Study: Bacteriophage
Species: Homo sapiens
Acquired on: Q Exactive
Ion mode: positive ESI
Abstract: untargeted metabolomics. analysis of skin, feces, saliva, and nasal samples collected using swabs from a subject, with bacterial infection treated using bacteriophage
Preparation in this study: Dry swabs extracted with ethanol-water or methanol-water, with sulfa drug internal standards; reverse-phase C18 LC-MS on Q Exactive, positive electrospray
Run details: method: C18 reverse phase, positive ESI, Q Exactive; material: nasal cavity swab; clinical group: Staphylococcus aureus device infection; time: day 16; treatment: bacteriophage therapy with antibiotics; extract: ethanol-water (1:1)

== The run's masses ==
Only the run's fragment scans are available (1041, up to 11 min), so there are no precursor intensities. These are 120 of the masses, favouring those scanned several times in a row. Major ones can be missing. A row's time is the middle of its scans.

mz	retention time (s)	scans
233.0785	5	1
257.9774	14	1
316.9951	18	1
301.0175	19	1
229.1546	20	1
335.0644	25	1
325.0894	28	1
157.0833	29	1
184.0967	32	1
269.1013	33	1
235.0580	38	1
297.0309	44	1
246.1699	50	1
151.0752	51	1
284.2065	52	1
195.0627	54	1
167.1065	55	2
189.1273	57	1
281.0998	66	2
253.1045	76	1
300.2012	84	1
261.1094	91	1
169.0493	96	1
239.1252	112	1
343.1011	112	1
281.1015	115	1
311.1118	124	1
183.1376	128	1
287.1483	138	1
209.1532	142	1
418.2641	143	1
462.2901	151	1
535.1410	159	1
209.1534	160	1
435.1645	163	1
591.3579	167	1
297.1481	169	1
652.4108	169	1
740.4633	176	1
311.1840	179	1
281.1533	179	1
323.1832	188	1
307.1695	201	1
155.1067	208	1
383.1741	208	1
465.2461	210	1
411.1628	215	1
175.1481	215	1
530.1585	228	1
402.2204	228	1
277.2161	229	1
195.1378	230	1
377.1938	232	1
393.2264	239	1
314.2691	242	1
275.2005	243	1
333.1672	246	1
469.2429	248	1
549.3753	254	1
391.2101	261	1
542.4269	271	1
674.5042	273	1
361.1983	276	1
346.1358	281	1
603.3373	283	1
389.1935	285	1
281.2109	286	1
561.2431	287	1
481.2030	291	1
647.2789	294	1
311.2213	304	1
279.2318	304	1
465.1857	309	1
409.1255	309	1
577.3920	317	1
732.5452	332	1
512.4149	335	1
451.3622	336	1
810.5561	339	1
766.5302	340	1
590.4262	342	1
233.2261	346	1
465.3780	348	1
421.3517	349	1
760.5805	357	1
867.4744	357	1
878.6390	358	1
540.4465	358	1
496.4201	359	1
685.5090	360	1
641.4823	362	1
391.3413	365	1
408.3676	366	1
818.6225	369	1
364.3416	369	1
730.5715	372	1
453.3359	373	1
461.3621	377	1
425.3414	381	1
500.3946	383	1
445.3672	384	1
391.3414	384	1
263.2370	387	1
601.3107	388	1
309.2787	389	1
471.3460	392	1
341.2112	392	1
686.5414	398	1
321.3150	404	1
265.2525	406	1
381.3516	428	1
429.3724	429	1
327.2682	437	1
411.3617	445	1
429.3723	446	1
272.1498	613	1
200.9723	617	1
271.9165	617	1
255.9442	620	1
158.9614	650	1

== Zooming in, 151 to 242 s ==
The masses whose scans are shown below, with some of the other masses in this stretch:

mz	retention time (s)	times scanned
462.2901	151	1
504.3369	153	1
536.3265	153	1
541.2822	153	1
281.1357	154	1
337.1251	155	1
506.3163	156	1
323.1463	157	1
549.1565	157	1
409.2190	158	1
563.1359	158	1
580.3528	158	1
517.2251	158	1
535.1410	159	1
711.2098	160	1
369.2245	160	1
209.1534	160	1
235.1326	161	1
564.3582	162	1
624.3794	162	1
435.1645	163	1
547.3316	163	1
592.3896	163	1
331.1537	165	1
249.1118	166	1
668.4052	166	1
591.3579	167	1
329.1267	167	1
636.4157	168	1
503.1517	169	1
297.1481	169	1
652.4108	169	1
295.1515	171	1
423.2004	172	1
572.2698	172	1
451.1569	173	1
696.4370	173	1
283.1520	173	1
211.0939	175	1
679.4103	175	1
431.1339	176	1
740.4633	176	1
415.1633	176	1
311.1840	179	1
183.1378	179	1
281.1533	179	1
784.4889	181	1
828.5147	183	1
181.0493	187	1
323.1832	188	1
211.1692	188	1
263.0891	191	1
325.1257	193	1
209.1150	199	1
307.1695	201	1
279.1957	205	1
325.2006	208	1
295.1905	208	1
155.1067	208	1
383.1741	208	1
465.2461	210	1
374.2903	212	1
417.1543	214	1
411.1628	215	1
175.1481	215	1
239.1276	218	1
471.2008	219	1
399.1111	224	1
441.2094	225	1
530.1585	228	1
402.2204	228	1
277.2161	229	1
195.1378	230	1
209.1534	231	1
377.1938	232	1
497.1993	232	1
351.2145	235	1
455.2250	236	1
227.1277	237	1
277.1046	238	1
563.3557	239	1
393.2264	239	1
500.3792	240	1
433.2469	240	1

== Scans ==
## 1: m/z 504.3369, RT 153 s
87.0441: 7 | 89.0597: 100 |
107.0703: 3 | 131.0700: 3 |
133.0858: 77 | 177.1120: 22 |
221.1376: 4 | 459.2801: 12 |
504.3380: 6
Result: Tentatively CCOCCOCCOCCOCCOCCOCCOCCOCCOCCOCCO (C22H46O11, [M+NH4]+). Class: Organooxygen compounds.
Fragment ions: 504.3380 C22H50NO11+ (precursor); 459.2801 C20H43O11+ (C2H7N lost); 177.1120 C8H17O4+; 133.0858 C6H13O3+; 89.0597 C4H9O2+; 87.0441 C4H7O2+
Ranked candidates for C22H46O11 [M+NH4]+: CCOCCOCCOCCOCCOCCOCCOCCOCCOCCOCCO: 0.64; OCCOCCOCCOCCOCCCCOCCOCCOCCOCCOCCO: 0.03; not listed: 0.33

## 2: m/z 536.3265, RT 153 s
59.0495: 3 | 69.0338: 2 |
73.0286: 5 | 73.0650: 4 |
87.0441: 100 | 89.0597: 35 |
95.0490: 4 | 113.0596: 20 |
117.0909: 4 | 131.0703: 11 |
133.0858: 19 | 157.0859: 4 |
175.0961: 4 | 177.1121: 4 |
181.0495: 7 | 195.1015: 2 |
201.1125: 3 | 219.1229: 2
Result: Likely formula C22H46O13 ([M+NH4]+, ion C22H50NO13+). Class: Organooxygen compounds.
Fragment ions: 181.0495 C9H9O4+; 177.1121 C8H17O4+; 157.0859 C8H13O3+; 133.0858 C6H13O3+; 131.0703 C6H11O3+; 113.0596 C6H9O2+; 89.0597 C4H9O2+; 87.0441 C4H7O2+; 73.0286 C3H5O2+

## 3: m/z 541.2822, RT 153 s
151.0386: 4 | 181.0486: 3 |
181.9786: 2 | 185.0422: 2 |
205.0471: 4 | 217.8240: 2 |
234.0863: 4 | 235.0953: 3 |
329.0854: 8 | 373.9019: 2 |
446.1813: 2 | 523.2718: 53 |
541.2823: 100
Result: Elutes with scan 2, and together they fit one molecule, C22H46O13, as [M+NH4]+ there and [M+Na]+ here. The ion is then C22H46NaO13+.
Fragment ions: 541.2823 C22H46NaO13+ (precursor); 523.2718 C22H44NaO12+ (H2O lost); 181.0486 C9H9O4+; 151.0386 C8H7O3+

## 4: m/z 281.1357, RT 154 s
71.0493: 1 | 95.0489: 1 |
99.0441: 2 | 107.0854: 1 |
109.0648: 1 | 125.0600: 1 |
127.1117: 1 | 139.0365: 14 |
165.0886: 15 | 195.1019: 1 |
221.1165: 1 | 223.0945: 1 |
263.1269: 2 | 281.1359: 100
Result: Likely formula C13H22O5 ([M+Na]+, ion C13H22NaO5+).
Fragment ions: 281.1359 C13H22NaO5+ (precursor); 223.0945 C10H16NaO4+ (C3H6O lost); 195.1019 C11H15O3+; 165.0886 C8H14NaO2+; 139.0365 C5H8NaO3+; 127.1117 C8H15O+; 109.0648 C7H9O+; 107.0854 C8H11+; 99.0441 C5H7O2+; 71.0493 C4H7O+

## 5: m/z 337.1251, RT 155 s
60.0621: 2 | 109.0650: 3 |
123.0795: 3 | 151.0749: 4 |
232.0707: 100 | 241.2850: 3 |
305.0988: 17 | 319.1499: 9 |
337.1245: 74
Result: Likely formula C15H22O7 ([M+Na]+, ion C15H22NaO7+).
Fragment ions: 337.1245 C15H22NaO7+ (precursor); 305.0988 C14H18NaO6+ (CH4O lost); 232.0707 C11H13NaO4+•
Ranked candidates for C15H22O7 [M+Na]+: COc1cc(C=CCO)cc(OC)c1OC(CO)C(O)CO (in silico): 0.18; not listed: 0.82

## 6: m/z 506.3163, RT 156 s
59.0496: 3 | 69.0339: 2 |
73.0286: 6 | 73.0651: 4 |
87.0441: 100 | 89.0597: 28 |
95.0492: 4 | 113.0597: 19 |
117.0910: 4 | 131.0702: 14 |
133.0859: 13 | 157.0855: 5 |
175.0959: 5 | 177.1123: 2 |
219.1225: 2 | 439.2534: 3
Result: Ion formula probably C21H48NO12+. Class: Organooxygen compounds.
Fragment ions: 175.0959 C8H15O4+; 157.0855 C8H13O3+; 133.0859 C6H13O3+; 131.0702 C6H11O3+; 113.0597 C6H9O2+; 95.0492 C6H7O+; 89.0597 C4H9O2+; 87.0441 C4H7O2+; 73.0651 C4H9O+; 73.0286 C3H5O2+
Ranked candidates for C21H44O12 [M+NH4]+: OCCOCCOCC(COCCOCCO)(COCCOCCO)COCCOCCO: 0.10; COC(O)COCCOCCOCCOCCOCCOCCOCCOCCOCCO: 0.05; not listed: 0.85

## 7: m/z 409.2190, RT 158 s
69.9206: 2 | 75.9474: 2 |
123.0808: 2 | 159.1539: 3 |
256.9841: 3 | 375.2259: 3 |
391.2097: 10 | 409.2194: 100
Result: Ion formula probably C20H34NaO7+.
Fragment ions: 409.2194 C20H34NaO7+ (precursor); 391.2097 C20H32NaO6+ (H2O lost); 123.0808 C8H11O+
Ranked candidates for C20H34O7 [M+Na]+: Rhodojaponin VI, CC1(O)CC23CC(O)C4(O)C(C(O)C(O)C4(C)C)C(C)(O)C2CCC1C3O: 0.14; Kalmitoxin I, CC1(O)CC23C(O)C1CCC2C(C)(O)C1CC(O)C(C)(C)C1(O)C(O)C3O: 0.04; not listed: 0.82

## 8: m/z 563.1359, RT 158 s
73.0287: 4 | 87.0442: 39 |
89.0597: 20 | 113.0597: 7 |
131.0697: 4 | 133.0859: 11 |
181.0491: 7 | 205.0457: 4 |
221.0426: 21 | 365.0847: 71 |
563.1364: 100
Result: Tentatively COc1cc(C(=O)OCC2OC(Oc3c(OC)cc(C(=O)O)cc3OC)C(O)C(O)C2O)cc(OC)c1O or a related isomer (C24H28O14, [M+Na]+). Class: Tannins.
Fragment ions: 563.1364 C24H28NaO14+ (precursor); 365.0847 C15H18NaO9+; 221.0426 C9H10NaO5+; 181.0491 C9H9O4+; 133.0859 C6H13O3+; 131.0697 C6H11O3+; 113.0597 C6H9O2+; 89.0597 C4H9O2+; 87.0442 C4H7O2+; 73.0287 C3H5O2+

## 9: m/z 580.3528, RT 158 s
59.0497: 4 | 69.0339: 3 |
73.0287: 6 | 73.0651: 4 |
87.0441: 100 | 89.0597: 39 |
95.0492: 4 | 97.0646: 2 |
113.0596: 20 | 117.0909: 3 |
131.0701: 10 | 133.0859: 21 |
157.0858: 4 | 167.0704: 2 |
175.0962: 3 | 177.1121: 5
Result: Ion formula probably C24H54NO14+. Class: Organooxygen compounds.
Fragment ions: 177.1121 C8H17O4+; 157.0858 C8H13O3+; 133.0859 C6H13O3+; 131.0701 C6H11O3+; 113.0596 C6H9O2+; 95.0492 C6H7O+; 89.0597 C4H9O2+; 87.0441 C4H7O2+; 73.0651 C4H9O+; 73.0287 C3H5O2+
Ranked candidates for C24H50O14 [M+NH4]+: OCCOCCOCCOCCOCCOCCOCCOCCOCCOCCOCCOCCOO: 0.20; OCCOCCOCCOCCOCCOCCOOCCOCCOCCOCCOCCOCCO: 0.04; not listed: 0.76

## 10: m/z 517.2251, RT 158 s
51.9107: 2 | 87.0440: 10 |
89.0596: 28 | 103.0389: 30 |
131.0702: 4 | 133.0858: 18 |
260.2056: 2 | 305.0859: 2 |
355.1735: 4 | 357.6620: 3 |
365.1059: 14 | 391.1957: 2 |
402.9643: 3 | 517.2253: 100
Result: Likely formula C22H38O12 ([M+Na]+, ion C22H38NaO12+).
Fragment ions: 517.2253 C22H38NaO12+ (precursor); 391.1957 C18H31O9+; 365.1059 C12H22NaO11+; 355.1735 C16H28NaO7+; 305.0859 C12H17O9+; 133.0858 C6H13O3+; 131.0702 C6H11O3+; 103.0389 C4H7O3+; 89.0596 C4H9O2+; 87.0440 C4H7O2+

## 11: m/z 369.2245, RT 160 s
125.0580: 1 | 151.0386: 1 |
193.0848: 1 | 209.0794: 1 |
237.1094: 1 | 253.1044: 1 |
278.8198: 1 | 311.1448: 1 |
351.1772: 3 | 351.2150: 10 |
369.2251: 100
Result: Ion formula probably C18H34NaO6+. A better scan would help confirm this.
Fragment ions: 369.2251 C18H34NaO6+ (precursor); 351.2150 C18H32NaO5+ (H2O lost); 253.1044 C11H18NaO5+; 237.1094 C11H18NaO4+; 151.0386 C8H7O3+; 125.0580 C5H10NaO2+

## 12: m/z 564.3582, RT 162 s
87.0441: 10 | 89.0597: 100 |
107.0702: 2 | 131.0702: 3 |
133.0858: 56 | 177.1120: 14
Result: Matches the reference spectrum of dodecaethylene glycol. Formula C24H50O13, ion [M+NH4]+, structure OCCOCCOCCOCCOCCOCCOCCOCCOCCOCCOCCOCCO. Class: Organic oxygen compounds / Organooxygen compounds.
Fragment ions: 177.1120 C8H17O4+ (piece *CCOCCOCCOCCO); 133.0858 C6H13O3+ (piece *CCOCCOCCO); 131.0702 C6H11O3+; 89.0597 C4H9O2+ (piece *CCOCCO); 87.0441 C4H7O2+

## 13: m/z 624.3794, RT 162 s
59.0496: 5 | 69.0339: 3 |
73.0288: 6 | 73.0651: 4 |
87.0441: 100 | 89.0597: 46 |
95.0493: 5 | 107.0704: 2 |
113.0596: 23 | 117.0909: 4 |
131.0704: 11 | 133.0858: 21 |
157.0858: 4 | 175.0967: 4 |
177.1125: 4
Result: Fragments with one fitting formula: 133.0858 C6H13O3+, 131.0704 C6H11O3+, 113.0596 C6H9O2+, 95.0493 C6H7O+, 89.0597 C4H9O2+, 87.0441 C4H7O2+, 73.0288 C3H5O2+, 59.0496 C3H7O+.

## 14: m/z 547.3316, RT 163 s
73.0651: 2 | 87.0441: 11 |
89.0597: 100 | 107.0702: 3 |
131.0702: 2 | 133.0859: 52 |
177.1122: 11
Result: Comes out with scan 12, and together they fit one molecule, C24H50O13, as [M+NH4]+ there and [M+H]+ here. Tentatively dodecaethylene glycol, OCCOCCOCCOCCOCCOCCOCCOCCOCCOCCOCCOCCO (C24H50O13, [M+H]+). Class: Organooxygen compounds.
Fragment ions: 177.1122 C8H17O4+; 133.0859 C6H13O3+; 89.0597 C4H9O2+; 87.0441 C4H7O2+
Ranked candidates for C24H50O13 [M+H]+: dodecaethylene glycol, OCCOCCOCCOCCOCCOCCOCCOCCOCCOCCOCCOCCO: 0.60; not listed: 0.40

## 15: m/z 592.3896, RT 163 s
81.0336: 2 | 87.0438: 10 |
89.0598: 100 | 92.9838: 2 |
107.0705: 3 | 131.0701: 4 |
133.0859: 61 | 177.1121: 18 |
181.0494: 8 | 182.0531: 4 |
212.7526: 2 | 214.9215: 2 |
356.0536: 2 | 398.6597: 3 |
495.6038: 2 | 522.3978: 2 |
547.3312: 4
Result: Likely formula C26H54O13 ([M+NH4]+, ion C26H58NO13+). Class: Organooxygen compounds.
Fragment ions: 547.3312 C24H51O13+ (C2H7N lost); 181.0494 C9H9O4+; 177.1121 C8H17O4+; 133.0859 C6H13O3+; 131.0701 C6H11O3+; 89.0598 C4H9O2+; 87.0438 C4H7O2+
Ranked candidates for C26H54O13 [M+NH4]+: CCOCCOCCOCCOCCOCCOCCOCCOCCOCCOCCOCCOCCO: 0.43; OCCOCCOCCOCCOCCOCCCCOCCOCCOCCOCCOCCOCCO: 0.05; not listed: 0.52

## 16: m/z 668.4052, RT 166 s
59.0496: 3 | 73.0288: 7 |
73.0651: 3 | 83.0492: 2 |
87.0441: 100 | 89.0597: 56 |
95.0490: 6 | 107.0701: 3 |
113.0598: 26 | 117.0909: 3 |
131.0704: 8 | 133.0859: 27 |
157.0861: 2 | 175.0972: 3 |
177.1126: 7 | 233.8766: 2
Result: Fragments with one fitting formula: 133.0859 C6H13O3+, 131.0704 C6H11O3+, 113.0598 C6H9O2+, 95.0490 C6H7O+, 89.0597 C4H9O2+, 87.0441 C4H7O2+, 73.0288 C3H5O2+.

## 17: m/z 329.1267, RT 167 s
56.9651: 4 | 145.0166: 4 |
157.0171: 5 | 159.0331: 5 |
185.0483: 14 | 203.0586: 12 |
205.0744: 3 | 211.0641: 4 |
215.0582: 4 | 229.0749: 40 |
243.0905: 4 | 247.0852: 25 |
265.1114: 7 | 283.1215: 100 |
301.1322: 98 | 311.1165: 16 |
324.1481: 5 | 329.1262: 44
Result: Reads as metal adduct ion.

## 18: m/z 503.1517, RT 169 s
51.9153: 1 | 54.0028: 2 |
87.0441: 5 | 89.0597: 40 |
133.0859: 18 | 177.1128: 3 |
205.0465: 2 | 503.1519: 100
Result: Fragments with one fitting formula: 133.0859 C6H13O3+, 89.0597 C4H9O2+, 87.0441 C4H7O2+.

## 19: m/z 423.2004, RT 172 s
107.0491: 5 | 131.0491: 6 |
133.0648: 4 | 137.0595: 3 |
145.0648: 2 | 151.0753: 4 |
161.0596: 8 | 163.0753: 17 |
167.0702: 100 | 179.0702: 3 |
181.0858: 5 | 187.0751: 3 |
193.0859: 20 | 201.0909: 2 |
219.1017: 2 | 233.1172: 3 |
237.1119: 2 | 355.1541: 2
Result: Tentatively 5,5'-Dimethoxysecoisolariciresinol, COc1cc(CC(CO)C(CO)Cc2cc(OC)c(O)c(OC)c2)cc(OC)c1O (C22H30O8, [M+H]+). Class: Dibenzylbutane lignans.
Fragment ions: 193.0859 C11H13O3+; 181.0858 C10H13O3+; 167.0702 C9H11O3+; 163.0753 C10H11O2+; 161.0596 C10H9O2+; 151.0753 C9H11O2+; 133.0648 C9H9O+; 131.0491 C9H7O+; 107.0491 C7H7O+
Ranked candidates for C22H30O8 [M+H]+: 5,5'-Dimethoxysecoisolariciresinol, COc1cc(CC(CO)C(CO)Cc2cc(OC)c(O)c(OC)c2)cc(OC)c1O: 0.56; COc1cc(CC(O)C(O)CC(O)CCc2cc(OC)c(O)c(OC)c2)ccc1O: 0.04; not listed: 0.40

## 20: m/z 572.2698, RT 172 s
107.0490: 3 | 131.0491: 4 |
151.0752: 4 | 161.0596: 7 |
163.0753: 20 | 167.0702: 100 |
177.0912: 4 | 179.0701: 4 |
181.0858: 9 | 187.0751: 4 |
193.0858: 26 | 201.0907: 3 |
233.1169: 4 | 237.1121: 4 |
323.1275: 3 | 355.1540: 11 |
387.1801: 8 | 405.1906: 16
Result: Tentatively Ssioriside, COc1cc(CC(CO)C(COC2OCC(O)C(O)C2O)Cc2cc(OC)c(O)c(OC)c2)cc(OC)c1O or a related isomer (C27H38O12, [M+NH4]+). Class: Lignan glycosides.
Fragment ions: 405.1906 C22H29O7+; 233.1169 C14H17O3+; 193.0858 C11H13O3+; 181.0858 C10H13O3+; 179.0701 C10H11O3+; 167.0702 C9H11O3+; 163.0753 C10H11O2+; 161.0596 C10H9O2+; 131.0491 C9H7O+

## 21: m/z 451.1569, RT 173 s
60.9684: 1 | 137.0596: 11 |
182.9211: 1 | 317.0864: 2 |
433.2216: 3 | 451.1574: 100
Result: Ion formula probably C20H28NaO10+.
Fragment ions: 451.1574 C20H28NaO10+ (precursor); 317.0864 C13H17O9+; 137.0596 C8H9O2+

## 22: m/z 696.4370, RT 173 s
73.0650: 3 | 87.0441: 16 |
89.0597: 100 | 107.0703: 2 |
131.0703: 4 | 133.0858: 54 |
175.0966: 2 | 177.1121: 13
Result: [M+NH4]+ of C30H62O16, probably HO-PEG15-OH, OCCOCCOCCOCCOCCOCCOCCOCCOCCOCCOCCOCCOCCOCCOCCO. Class: Organooxygen compounds.
Fragment ions: 177.1121 C8H17O4+ (piece *CCOCCOCCOCCO); 133.0858 C6H13O3+ (piece *CCOCCOCCO); 131.0703 C6H11O3+; 89.0597 C4H9O2+ (piece *CCOCCO); 87.0441 C4H7O2+
Ranked candidates for C30H62O16 [M+NH4]+: HO-PEG15-OH, OCCOCCOCCOCCOCCOCCOCCOCCOCCOCCOCCOCCOCCOCCOCCO: 0.89; not listed: 0.11

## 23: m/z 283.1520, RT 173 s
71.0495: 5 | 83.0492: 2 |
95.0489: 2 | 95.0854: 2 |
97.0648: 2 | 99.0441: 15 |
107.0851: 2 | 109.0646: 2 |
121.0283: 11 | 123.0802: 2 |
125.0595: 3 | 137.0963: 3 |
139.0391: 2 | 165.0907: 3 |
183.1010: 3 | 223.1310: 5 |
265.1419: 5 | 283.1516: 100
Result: Precursor loses H2O to 265.1419, C2H4O2 to 223.1310. Fragments with one fitting formula: 125.0595 C7H9O2+, 123.0802 C8H11O+, 109.0646 C7H9O+, 107.0851 C8H11+, 99.0441 C5H7O2+, 97.0648 C6H9O+, 95.0854 C7H11+, 95.0489 C6H7O+, 83.0492 C5H7O+, 71.0495 C4H7O+. Candidate ion formulas, none certain: C13H24NaO5+ 0.23.

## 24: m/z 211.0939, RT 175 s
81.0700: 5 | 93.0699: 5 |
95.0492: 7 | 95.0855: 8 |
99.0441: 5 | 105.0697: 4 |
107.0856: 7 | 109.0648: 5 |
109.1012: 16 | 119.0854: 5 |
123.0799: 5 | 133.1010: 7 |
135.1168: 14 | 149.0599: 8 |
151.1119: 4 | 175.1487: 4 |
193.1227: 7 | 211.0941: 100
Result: Likely formula C9H16O4 ([M+Na]+, ion C9H16NaO4+).
Fragment ions: 211.0941 C9H16NaO4+ (precursor); 123.0799 C8H11O+; 119.0854 C9H11+; 109.1012 C8H13+; 109.0648 C7H9O+; 107.0856 C8H11+; 105.0697 C8H9+; 99.0441 C5H7O2+; 95.0855 C7H11+; 95.0492 C6H7O+; 93.0699 C7H9+; 81.0700 C6H9+
Ranked candidates for C9H16O4 [M+Na]+: Azelaic acid, O=C(O)CCCCCCCC(=O)O: 0.11; 4,6-dihydroxy-3,5,7-trimethyloxepan-2-one, CC1OC(=O)C(C)C(O)C(C)C1O: 0.04; not listed: 0.85

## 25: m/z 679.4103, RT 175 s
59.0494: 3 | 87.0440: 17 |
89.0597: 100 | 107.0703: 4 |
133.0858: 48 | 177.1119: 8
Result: Elutes with scan 22, and the two masses fit one molecule, C30H62O16, as [M+NH4]+ there and [M+H]+ here. [M+H]+ of C30H62O16, probably HO-PEG15-OH, OCCOCCOCCOCCOCCOCCOCCOCCOCCOCCOCCOCCOCCOCCOCCO. Class: Organooxygen compounds.
Fragment ions: 177.1119 C8H17O4+ (piece *CCOCCOCCOCCO); 133.0858 C6H13O3+ (piece *CCOCCOCCO); 89.0597 C4H9O2+ (piece *CCOCCO); 87.0440 C4H7O2+
Ranked candidates for C30H62O16 [M+H]+: HO-PEG15-OH, OCCOCCOCCOCCOCCOCCOCCOCCOCCOCCOCCOCCOCCOCCOCCO: 0.86; not listed: 0.14

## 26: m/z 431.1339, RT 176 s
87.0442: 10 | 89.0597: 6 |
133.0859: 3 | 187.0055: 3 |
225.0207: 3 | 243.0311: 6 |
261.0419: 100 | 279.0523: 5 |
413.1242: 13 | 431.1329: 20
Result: Precursor loses H2O to 413.1242. Fragments with one fitting formula: 89.0597 C4H9O2+, 87.0442 C4H7O2+. Candidate ion formulas, none certain: C23H19N4O5+ 0.14; C20H25ClN2NaO5+ 0.09.

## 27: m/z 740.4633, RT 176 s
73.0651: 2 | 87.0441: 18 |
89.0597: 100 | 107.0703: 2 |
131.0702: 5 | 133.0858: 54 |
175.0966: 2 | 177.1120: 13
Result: [M+NH4]+ of C32H66O17, probably HO-PEG16-OH, OCCOCCOCCOCCOCCOCCOCCOCCOCCOCCOCCOCCOCCOCCOCCOCCO. Class: Organooxygen compounds.
Fragment ions: 177.1120 C8H17O4+ (piece *CCOCCOCCOCCO); 133.0858 C6H13O3+ (piece *CCOCCOCCO); 131.0702 C6H11O3+; 89.0597 C4H9O2+ (piece *CCOCCO); 87.0441 C4H7O2+
Ranked candidates for C32H66O17 [M+NH4]+: HO-PEG16-OH, OCCOCCOCCOCCOCCOCCOCCOCCOCCOCCOCCOCCOCCOCCOCCOCCO: 0.84; not listed: 0.16

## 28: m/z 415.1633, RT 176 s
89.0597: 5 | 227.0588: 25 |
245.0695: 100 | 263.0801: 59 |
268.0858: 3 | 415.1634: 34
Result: Unassigned.

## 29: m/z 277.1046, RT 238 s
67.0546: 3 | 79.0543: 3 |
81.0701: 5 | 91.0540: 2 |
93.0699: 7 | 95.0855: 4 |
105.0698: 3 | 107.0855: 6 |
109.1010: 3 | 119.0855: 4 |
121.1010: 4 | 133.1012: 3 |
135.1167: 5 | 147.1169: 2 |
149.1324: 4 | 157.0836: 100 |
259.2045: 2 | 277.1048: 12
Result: Likely formula C13H18O5 ([M+Na]+, ion C13H18NaO5+).
Fragment ions: 277.1048 C13H18NaO5+ (precursor); 157.0836 C6H14NaO3+; 135.1167 C10H15+; 121.1010 C9H13+; 107.0855 C8H11+; 95.0855 C7H11+; 93.0699 C7H9+; 81.0701 C6H9+

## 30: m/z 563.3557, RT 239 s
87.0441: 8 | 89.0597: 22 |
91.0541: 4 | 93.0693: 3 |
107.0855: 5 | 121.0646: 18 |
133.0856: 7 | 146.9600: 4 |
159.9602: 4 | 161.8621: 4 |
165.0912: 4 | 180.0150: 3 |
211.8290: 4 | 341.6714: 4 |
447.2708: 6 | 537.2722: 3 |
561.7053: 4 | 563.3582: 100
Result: Ion formula probably C30H52NaO8+. A better scan would help confirm this.
Fragment ions: 563.3582 C30H52NaO8+ (precursor); 447.2708 C24H40NaO6+; 165.0912 C10H13O2+; 121.0646 C8H9O+; 107.0855 C8H11+; 93.0693 C7H9+; 91.0541 C7H7+; 87.0441 C4H7O2+
Ranked candidates for C30H52O8 [M+Na]+: CCCCCCCCCCCC(=O)OCCOCCOCCOCCOCCOCc1ccc(OC)cc1: 0.24; not listed: 0.76

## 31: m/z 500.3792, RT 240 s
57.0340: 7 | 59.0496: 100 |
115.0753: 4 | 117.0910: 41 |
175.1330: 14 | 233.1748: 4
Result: [M+NH4]+ of C24H50O9, probably PPG (8), CC(O)COC(C)COC(C)COC(C)COC(C)COC(C)COC(C)COC(C)CO. Class: Organooxygen compounds.
Fragment ions: 233.1748 C12H25O4+; 175.1330 C9H19O3+; 117.0910 C6H13O2+; 59.0496 C3H7O+; 57.0340 C3H5O+
Ranked candidates for C24H50O9 [M+NH4]+: PPG (8), CC(O)COC(C)COC(C)COC(C)COC(C)COC(C)COC(C)COC(C)CO: 0.72; CC(O)COC(C)COC(C)COC(C)COCC(C)OCC(C)OCC(C)OCC(C)O: 0.06; not listed: 0.22

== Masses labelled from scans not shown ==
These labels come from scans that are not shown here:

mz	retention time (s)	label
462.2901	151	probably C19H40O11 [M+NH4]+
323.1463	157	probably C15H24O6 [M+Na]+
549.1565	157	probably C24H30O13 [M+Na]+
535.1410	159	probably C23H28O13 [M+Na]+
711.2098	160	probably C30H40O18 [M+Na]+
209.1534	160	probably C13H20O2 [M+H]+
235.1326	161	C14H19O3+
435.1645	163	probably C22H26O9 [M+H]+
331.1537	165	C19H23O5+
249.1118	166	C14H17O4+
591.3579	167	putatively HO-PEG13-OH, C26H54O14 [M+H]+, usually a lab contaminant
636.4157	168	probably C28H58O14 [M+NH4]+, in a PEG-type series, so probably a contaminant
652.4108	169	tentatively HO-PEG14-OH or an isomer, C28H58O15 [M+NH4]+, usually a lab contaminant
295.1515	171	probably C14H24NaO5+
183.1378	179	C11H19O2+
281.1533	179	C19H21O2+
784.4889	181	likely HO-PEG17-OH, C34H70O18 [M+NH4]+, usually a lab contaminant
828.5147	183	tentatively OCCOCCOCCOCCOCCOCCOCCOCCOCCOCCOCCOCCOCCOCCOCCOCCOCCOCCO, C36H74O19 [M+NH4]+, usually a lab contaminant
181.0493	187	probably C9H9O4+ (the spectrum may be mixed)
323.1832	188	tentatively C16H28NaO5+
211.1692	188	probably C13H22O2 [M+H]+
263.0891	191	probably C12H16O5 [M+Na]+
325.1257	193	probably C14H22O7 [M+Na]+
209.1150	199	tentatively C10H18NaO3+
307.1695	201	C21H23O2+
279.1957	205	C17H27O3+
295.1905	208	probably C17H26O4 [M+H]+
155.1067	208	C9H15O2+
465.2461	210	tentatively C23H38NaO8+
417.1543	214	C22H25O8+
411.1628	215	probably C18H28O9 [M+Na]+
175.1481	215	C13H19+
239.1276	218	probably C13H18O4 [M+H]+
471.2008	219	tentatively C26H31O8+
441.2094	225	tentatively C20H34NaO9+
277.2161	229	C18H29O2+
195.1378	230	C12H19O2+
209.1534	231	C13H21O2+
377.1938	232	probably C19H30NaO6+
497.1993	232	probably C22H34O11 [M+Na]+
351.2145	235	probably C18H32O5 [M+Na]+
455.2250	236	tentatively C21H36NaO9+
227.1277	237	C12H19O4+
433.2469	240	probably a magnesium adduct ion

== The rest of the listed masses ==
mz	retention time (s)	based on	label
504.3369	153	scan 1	tentatively CCOCCOCCOCCOCCOCCOCCOCCOCCOCCOCCO, C22H46O11 [M+NH4]+, usually a lab contaminant
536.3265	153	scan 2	probably C22H46O13 [M+NH4]+, in a PEG-type series, so probably a contaminant
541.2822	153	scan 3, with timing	probably [M+Na]+ of the molecule that gives 536.3265 (C22H46O13), in a PEG-type series, so probably a contaminant
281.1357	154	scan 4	probably C13H22O5 [M+Na]+
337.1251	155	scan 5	probably C15H22O7 [M+Na]+
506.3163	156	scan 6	tentatively C21H48NO12+
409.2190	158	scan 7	tentatively C20H34NaO7+
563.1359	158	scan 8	tentatively COc1cc(C(=O)OCC2OC(Oc3c(OC)cc(C(=O)O)cc3OC)C(O)C(O)C2O)cc(OC)c1O or an isomer, C24H28O14 [M+Na]+
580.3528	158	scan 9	tentatively C24H54NO14+, in a PEG-type series, so probably a contaminant
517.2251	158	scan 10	probably C22H38O12 [M+Na]+
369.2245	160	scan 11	tentatively C18H34NaO6+
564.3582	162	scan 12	putatively dodecaethylene glycol, C24H50O13 [M+NH4]+, usually a lab contaminant
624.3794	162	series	likely a PEG-type polymer or detergent, in a series with steps of C2H4O
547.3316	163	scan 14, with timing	probably [M+H]+ of the molecule that gives 564.3582 (putatively dodecaethylene glycol), usually a lab contaminant
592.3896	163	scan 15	probably C26H54O13 [M+NH4]+, in a PEG-type series, so probably a contaminant
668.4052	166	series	likely a PEG-type polymer or detergent, in a series with steps of C2H4O
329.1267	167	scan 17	probably a metal adduct ion
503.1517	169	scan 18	unknown
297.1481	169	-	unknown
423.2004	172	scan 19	tentatively 5,5'-Dimethoxysecoisolariciresinol, C22H30O8 [M+H]+
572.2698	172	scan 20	tentatively Ssioriside or an isomer, C27H38O12 [M+NH4]+
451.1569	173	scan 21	tentatively C20H28NaO10+
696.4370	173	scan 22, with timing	probably [M+NH4]+ of the molecule that gives 679.4103 (likely HO-PEG15-OH), usually a lab contaminant
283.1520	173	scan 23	unknown
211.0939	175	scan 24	probably C9H16O4 [M+Na]+
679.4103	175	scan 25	likely HO-PEG15-OH, C30H62O16 [M+H]+, usually a lab contaminant
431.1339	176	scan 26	unknown
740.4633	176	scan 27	likely HO-PEG16-OH, C32H66O17 [M+NH4]+, usually a lab contaminant
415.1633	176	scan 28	unknown
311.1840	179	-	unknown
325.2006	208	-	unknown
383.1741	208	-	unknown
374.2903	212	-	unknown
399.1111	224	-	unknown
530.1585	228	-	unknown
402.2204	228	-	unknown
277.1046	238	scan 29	probably C13H18O5 [M+Na]+
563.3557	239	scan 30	tentatively C30H52NaO8+
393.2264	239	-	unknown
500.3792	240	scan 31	likely PPG (8), C24H50O9 [M+NH4]+, usually a lab contaminant

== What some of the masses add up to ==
- At 153 s, 2 masses probably come from one molecule, C22H46O13, in a PEG-type series, so probably a contaminant: 536.3265 [M+NH4]+ and 541.2822 [M+Na]+.
- At 162 s, 2 masses probably come from one molecule, putatively dodecaethylene glycol (C24H50O13), usually a lab contaminant: 564.3582 [M+NH4]+ and 547.3316 [M+H]+.
- At 175 s, 2 masses probably come from one molecule, likely HO-PEG15-OH (C30H62O16), usually a lab contaminant: 679.4103 [M+H]+ and 696.4370 [M+NH4]+.